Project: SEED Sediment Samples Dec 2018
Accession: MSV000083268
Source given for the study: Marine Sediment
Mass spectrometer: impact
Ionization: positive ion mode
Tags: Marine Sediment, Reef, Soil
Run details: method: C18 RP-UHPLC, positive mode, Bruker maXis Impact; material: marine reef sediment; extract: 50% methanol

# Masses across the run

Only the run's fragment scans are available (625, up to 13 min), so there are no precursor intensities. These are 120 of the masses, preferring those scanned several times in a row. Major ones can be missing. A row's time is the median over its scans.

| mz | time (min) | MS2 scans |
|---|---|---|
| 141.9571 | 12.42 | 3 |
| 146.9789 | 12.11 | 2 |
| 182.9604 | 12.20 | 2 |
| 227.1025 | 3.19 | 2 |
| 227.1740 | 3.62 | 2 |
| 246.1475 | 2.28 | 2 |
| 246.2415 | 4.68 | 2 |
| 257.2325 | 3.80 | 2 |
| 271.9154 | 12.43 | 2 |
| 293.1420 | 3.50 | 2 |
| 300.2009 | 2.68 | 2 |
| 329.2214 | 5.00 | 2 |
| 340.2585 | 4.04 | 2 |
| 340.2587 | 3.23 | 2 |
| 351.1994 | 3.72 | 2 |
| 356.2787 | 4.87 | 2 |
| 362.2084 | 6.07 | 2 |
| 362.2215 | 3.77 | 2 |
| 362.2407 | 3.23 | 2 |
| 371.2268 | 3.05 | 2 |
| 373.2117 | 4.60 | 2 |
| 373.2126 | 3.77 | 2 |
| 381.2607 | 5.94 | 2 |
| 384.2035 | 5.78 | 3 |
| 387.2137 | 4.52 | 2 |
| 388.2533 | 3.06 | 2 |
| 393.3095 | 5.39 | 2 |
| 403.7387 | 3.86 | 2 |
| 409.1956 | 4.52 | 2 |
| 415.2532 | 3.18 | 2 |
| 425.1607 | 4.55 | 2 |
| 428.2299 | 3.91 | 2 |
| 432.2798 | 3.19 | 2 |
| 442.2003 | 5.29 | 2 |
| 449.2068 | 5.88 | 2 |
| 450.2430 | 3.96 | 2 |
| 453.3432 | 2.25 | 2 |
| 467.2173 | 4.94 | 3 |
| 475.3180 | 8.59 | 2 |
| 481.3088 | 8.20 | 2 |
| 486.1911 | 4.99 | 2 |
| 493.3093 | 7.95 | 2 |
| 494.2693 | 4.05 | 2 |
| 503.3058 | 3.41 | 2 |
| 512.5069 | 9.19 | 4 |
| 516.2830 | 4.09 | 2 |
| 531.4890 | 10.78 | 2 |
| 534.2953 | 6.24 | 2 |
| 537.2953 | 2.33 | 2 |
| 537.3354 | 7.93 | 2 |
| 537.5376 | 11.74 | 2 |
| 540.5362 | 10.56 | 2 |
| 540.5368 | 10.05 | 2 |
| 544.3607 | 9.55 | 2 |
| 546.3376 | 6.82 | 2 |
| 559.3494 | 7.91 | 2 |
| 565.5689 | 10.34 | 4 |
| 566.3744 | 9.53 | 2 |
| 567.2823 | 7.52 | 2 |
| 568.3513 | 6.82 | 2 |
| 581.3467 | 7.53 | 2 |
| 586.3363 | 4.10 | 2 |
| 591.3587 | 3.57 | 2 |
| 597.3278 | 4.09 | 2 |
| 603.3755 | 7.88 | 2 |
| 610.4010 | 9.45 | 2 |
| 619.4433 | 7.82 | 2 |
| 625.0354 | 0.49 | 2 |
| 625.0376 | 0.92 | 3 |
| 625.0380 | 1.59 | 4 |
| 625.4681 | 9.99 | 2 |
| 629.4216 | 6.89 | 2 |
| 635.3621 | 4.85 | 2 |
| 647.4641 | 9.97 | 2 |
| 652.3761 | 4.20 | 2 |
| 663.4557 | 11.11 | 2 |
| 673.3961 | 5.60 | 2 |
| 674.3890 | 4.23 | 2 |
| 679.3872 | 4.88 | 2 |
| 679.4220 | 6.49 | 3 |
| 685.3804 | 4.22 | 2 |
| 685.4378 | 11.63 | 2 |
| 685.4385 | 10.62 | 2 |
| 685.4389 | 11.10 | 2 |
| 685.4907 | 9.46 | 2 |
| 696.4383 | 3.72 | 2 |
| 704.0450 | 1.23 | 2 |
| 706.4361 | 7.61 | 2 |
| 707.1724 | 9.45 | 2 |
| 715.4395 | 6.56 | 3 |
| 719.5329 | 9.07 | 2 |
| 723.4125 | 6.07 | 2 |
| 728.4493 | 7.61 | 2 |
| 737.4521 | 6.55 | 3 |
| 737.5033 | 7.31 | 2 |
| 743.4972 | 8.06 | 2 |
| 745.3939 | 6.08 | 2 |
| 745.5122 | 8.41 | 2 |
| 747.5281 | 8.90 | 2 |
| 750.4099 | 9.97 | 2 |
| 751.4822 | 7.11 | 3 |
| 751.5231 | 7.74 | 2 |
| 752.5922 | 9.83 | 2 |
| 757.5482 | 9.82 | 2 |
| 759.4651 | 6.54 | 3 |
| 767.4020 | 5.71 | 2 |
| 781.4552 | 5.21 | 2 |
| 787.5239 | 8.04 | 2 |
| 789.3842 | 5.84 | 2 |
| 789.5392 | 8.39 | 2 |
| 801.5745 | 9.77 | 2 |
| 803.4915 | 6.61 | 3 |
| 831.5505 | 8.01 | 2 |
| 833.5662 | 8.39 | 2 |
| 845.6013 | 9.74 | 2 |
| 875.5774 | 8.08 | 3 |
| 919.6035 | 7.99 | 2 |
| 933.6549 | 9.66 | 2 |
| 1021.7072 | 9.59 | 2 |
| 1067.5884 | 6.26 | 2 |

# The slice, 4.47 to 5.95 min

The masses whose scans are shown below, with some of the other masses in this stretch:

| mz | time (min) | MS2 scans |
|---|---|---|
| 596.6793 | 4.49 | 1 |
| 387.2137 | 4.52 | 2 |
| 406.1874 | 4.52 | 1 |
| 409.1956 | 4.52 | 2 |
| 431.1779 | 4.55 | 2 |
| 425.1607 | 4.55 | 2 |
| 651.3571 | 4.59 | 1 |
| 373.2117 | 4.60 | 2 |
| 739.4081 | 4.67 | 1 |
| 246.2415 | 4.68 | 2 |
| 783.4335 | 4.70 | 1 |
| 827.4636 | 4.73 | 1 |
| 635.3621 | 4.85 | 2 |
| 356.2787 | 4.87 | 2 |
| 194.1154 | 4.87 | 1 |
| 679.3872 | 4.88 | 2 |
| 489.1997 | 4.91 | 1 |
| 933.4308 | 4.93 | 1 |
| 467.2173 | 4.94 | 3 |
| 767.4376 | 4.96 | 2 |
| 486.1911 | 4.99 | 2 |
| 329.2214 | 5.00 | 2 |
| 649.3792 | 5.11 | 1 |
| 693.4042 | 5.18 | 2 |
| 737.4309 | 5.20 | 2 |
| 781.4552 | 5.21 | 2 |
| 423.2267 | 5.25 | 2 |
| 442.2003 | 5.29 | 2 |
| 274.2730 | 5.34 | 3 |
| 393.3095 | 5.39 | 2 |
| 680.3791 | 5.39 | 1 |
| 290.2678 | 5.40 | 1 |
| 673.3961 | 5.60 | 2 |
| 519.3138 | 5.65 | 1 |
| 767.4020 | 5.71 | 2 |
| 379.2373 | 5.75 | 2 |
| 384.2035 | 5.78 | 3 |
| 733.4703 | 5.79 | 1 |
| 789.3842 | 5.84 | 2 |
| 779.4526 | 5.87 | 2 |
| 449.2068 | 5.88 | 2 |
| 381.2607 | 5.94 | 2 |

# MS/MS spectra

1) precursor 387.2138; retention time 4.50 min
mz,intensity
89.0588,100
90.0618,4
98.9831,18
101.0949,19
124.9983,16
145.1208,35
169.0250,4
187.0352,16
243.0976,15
[M+H]+ of C16H35O8P; best candidate, uncertain: bis[2-(2-butoxyethoxy)ethyl] hydrogen phosphate, CCCCOCCOCCOP(=O)(O)OCCOCCOCCCC. (p = 0.63). Likely class: Organic phosphoric acids and derivatives. This ion alone may not settle the call.
Peak assignments:
  89.0588 = C4H9O2+
  98.9831 = H4O4P+
  169.0250 = C4H10O5P+

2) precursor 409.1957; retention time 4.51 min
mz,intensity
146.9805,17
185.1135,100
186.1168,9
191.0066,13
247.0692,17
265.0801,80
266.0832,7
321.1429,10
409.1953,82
Appears at about the same time as scan 1, and together they fit one molecule, C16H35O8P, as [M+H]+ there and [M+Na]+ here. So this ion is probably C16H35NaO8P+.

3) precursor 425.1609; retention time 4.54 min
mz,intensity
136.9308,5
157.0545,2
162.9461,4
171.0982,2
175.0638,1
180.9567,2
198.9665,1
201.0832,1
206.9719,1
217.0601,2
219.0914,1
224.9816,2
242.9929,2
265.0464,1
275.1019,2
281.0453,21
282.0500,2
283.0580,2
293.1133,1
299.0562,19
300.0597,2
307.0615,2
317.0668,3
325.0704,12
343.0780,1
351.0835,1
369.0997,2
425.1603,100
Reads as metal adduct ion. (p = 0.51)

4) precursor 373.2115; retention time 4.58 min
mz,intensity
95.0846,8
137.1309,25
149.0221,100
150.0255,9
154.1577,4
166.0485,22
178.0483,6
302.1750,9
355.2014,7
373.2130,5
Composition C21H29N2O4+; not identified further. A better scan would help confirm this.

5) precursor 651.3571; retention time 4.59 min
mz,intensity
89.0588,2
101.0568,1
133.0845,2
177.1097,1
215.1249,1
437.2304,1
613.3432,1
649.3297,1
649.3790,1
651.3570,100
Composition C29H56NaO14+; not identified further. This ion alone may not settle the call.

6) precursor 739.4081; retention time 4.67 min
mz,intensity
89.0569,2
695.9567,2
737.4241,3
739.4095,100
Composition C33H64NaO16+; not identified further. This ion alone may not settle the call.

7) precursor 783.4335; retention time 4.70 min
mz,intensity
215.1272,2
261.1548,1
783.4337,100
Likely formula C35H68O17 ([M+Na]+, ion C35H68NaO17+). This ion alone may not settle the call. (p = 0.86).
Peak assignments:
  215.1272 = C11H19O4+
  783.4337 = precursor

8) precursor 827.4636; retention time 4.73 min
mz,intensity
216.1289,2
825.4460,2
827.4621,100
Tentative composition C37H72NaO18+. This ion alone may not settle the call.

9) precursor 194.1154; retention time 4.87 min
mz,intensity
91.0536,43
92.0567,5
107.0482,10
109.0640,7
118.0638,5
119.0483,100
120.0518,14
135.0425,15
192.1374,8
Tentative composition C11H16NO2+. (p = 0.89).
Peak assignments:
  91.0536 = C7H7+
  107.0482 = C7H7O+ (C4H9NO lost)
  109.0640 = C7H9O+ (C4H7NO lost)
  119.0483 = C8H7O+ (C3H9NO lost)

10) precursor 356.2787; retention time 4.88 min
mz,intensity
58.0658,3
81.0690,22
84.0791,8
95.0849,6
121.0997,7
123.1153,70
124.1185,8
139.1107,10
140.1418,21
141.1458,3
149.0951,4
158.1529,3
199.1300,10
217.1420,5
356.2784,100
Tentative composition C20H38NO4+. A better scan would help confirm this.

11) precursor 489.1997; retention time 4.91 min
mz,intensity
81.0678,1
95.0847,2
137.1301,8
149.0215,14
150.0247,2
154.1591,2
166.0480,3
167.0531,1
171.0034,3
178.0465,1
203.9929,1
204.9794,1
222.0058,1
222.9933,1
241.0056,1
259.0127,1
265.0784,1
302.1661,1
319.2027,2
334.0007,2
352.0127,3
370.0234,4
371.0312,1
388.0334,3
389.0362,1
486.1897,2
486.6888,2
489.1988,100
Likely calcium adduct ion: CaC16H38N4O8Cl+. (p = 0.50)

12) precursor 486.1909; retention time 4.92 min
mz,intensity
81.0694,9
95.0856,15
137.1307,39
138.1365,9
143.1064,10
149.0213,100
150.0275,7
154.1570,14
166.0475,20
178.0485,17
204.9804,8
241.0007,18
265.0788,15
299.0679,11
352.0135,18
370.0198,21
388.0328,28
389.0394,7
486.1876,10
By mass alone: 143.1064 C8H15O2+, 95.0856 C7H11+, 81.0694 C6H9+.

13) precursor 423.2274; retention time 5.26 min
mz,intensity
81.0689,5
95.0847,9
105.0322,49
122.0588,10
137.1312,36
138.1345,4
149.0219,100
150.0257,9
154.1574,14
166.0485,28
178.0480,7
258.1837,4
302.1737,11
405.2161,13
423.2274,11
Composition C25H31N2O4+; not identified further. A better scan would help confirm this.

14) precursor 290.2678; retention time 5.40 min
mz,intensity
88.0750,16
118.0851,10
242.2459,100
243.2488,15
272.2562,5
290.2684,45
Tentative composition C16H36NO3+. A better scan would help confirm this.

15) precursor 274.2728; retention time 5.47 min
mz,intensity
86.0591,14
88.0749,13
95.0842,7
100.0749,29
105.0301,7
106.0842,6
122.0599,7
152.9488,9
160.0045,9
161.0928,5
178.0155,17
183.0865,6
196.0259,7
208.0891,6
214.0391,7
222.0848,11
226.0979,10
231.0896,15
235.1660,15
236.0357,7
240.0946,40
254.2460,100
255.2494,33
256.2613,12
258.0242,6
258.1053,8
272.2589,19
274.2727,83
Composition C16H36NO2+; not identified further. A better scan would help confirm this.

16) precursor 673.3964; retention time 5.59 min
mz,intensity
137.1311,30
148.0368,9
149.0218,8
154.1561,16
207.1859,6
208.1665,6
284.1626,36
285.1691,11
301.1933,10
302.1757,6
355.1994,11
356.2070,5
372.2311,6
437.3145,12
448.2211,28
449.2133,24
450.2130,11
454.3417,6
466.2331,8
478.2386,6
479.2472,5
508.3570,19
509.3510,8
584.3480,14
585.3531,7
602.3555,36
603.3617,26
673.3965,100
Tentative composition C39H53N4O6+. (p = 0.64).
Peak assignments:
  207.1859 = C13H23N2+
  284.1626 = C16H20N4O+•
  285.1691 = C15H25O5+
  302.1757 = C18H24NO3+
  355.1994 = C18H29NO6+•
  356.2070 = C18H30NO6+
  372.2311 = C26H30NO+
  437.3145 = C28H41N2O2+
  448.2211 = C26H30N3O4+
  450.2130 = C26H30N2O5+•
  454.3417 = C28H44N3O2+
  466.2331 = C26H32N3O5+
  508.3570 = C36H46NO+
  509.3510 = C35H45N2O+
  584.3480 = C36H46N3O4+ (C3H7NO2 lost)
  585.3531 = C36H47N3O4+•
  673.3965 = precursor

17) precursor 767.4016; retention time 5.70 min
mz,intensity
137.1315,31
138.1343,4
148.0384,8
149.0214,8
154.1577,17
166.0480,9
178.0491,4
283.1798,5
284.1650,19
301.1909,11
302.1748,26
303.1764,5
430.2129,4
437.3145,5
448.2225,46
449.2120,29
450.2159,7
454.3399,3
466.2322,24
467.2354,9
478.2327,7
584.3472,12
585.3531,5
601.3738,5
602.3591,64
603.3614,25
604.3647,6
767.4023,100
Likely formula C44H54N4O8 ([M+H]+, ion C44H55N4O8+). (p = 0.81).
Peak assignments:
  137.1315 = C10H17+
  148.0384 = C8H6NO2+
  166.0480 = C6H6N4O2+•
  178.0491 = C9H8NO3+
  283.1798 = C18H23N2O+
  284.1650 = C18H22NO2+
  301.1909 = C18H25N2O2+
  302.1748 = C18H24NO3+
  430.2129 = C26H28N3O3+
  437.3145 = C28H41N2O2+
  448.2225 = C26H30N3O4+
  449.2120 = C31H29O3+
  466.2322 = C26H32N3O5+
  478.2327 = C27H32N3O5+
  584.3472 = C36H46N3O4+
  602.3591 = C36H48N3O5+
  767.4023 = precursor

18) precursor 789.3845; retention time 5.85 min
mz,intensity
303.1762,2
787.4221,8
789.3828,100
Tentative composition C44H54N4NaO8+. This ion alone may not settle the call.

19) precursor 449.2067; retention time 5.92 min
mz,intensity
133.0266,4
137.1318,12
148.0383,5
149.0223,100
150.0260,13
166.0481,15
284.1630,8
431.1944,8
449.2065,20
Likely formula C26H28N2O5 ([M+H]+, ion C26H29N2O5+). A better scan would help confirm this. (p = 0.91).
Peak assignments:
  137.1318 = C10H17+
  148.0383 = C8H6NO2+
  149.0223 = C8H5O3+
  431.1944 = C26H27N2O4+ (H2O lost)
  449.2065 = precursor

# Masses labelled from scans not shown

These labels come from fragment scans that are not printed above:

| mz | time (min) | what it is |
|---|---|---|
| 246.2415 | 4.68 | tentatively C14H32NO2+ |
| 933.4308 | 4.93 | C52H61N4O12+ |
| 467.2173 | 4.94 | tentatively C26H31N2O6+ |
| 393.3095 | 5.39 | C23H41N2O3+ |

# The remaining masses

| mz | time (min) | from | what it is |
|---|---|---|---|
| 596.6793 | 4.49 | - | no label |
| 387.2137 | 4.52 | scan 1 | tentatively bis[2-(2-butoxyethoxy)ethyl] hydrogen phosphate, C16H35O8P [M+H]+, usually a lab contaminant |
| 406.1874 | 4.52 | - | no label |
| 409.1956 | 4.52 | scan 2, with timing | probably [M+Na]+ of the molecule that gives 387.2137 (C16H35O8P), usually a lab contaminant |
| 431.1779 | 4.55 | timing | probably [M+2Na-H]+ of the molecule that gives 387.2137 (C16H35O8P), usually a lab contaminant |
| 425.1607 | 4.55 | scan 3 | probably a metal adduct ion |
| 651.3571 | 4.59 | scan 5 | probably C29H56NaO14+ |
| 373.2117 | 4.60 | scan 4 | probably C21H29N2O4+ |
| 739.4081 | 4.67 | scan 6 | probably C33H64NaO16+ |
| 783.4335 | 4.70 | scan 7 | probably C35H68O17 [M+Na]+ |
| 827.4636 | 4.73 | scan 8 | tentatively C37H72NaO18+ |
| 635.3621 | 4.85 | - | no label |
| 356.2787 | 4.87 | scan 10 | tentatively C20H38NO4+ |
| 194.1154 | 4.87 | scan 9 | tentatively C11H16NO2+ |
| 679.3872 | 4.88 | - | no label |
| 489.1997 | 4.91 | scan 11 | probably a calcium adduct ion |
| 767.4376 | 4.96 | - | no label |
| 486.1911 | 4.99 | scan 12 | no label |
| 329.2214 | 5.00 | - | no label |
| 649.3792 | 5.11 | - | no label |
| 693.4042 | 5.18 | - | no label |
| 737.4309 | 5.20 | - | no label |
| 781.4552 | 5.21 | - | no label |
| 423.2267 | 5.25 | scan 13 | probably C25H31N2O4+ |
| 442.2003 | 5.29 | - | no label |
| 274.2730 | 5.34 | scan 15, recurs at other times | probably C16H36NO2+ (perhaps background, or a peak's tail) |
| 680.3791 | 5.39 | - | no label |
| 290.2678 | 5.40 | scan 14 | tentatively C16H36NO3+ |
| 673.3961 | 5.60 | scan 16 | tentatively C39H53N4O6+ |
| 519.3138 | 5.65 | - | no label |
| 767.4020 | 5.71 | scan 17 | probably C44H54N4O8 [M+H]+ |
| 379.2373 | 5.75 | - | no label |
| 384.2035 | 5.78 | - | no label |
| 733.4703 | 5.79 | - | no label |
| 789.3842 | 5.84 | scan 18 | tentatively C44H54N4NaO8+ |
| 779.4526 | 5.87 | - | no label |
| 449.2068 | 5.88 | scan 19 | probably C26H28N2O5 [M+H]+ |
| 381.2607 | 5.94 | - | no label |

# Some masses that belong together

- At 4.52 min, 3 masses probably come from one molecule, tentatively bis[2-(2-butoxyethoxy)ethyl] hydrogen phosphate (C16H35O8P), usually a lab contaminant: 387.2137 [M+H]+, 409.1956 [M+Na]+ and 431.1779 [M+2Na-H]+.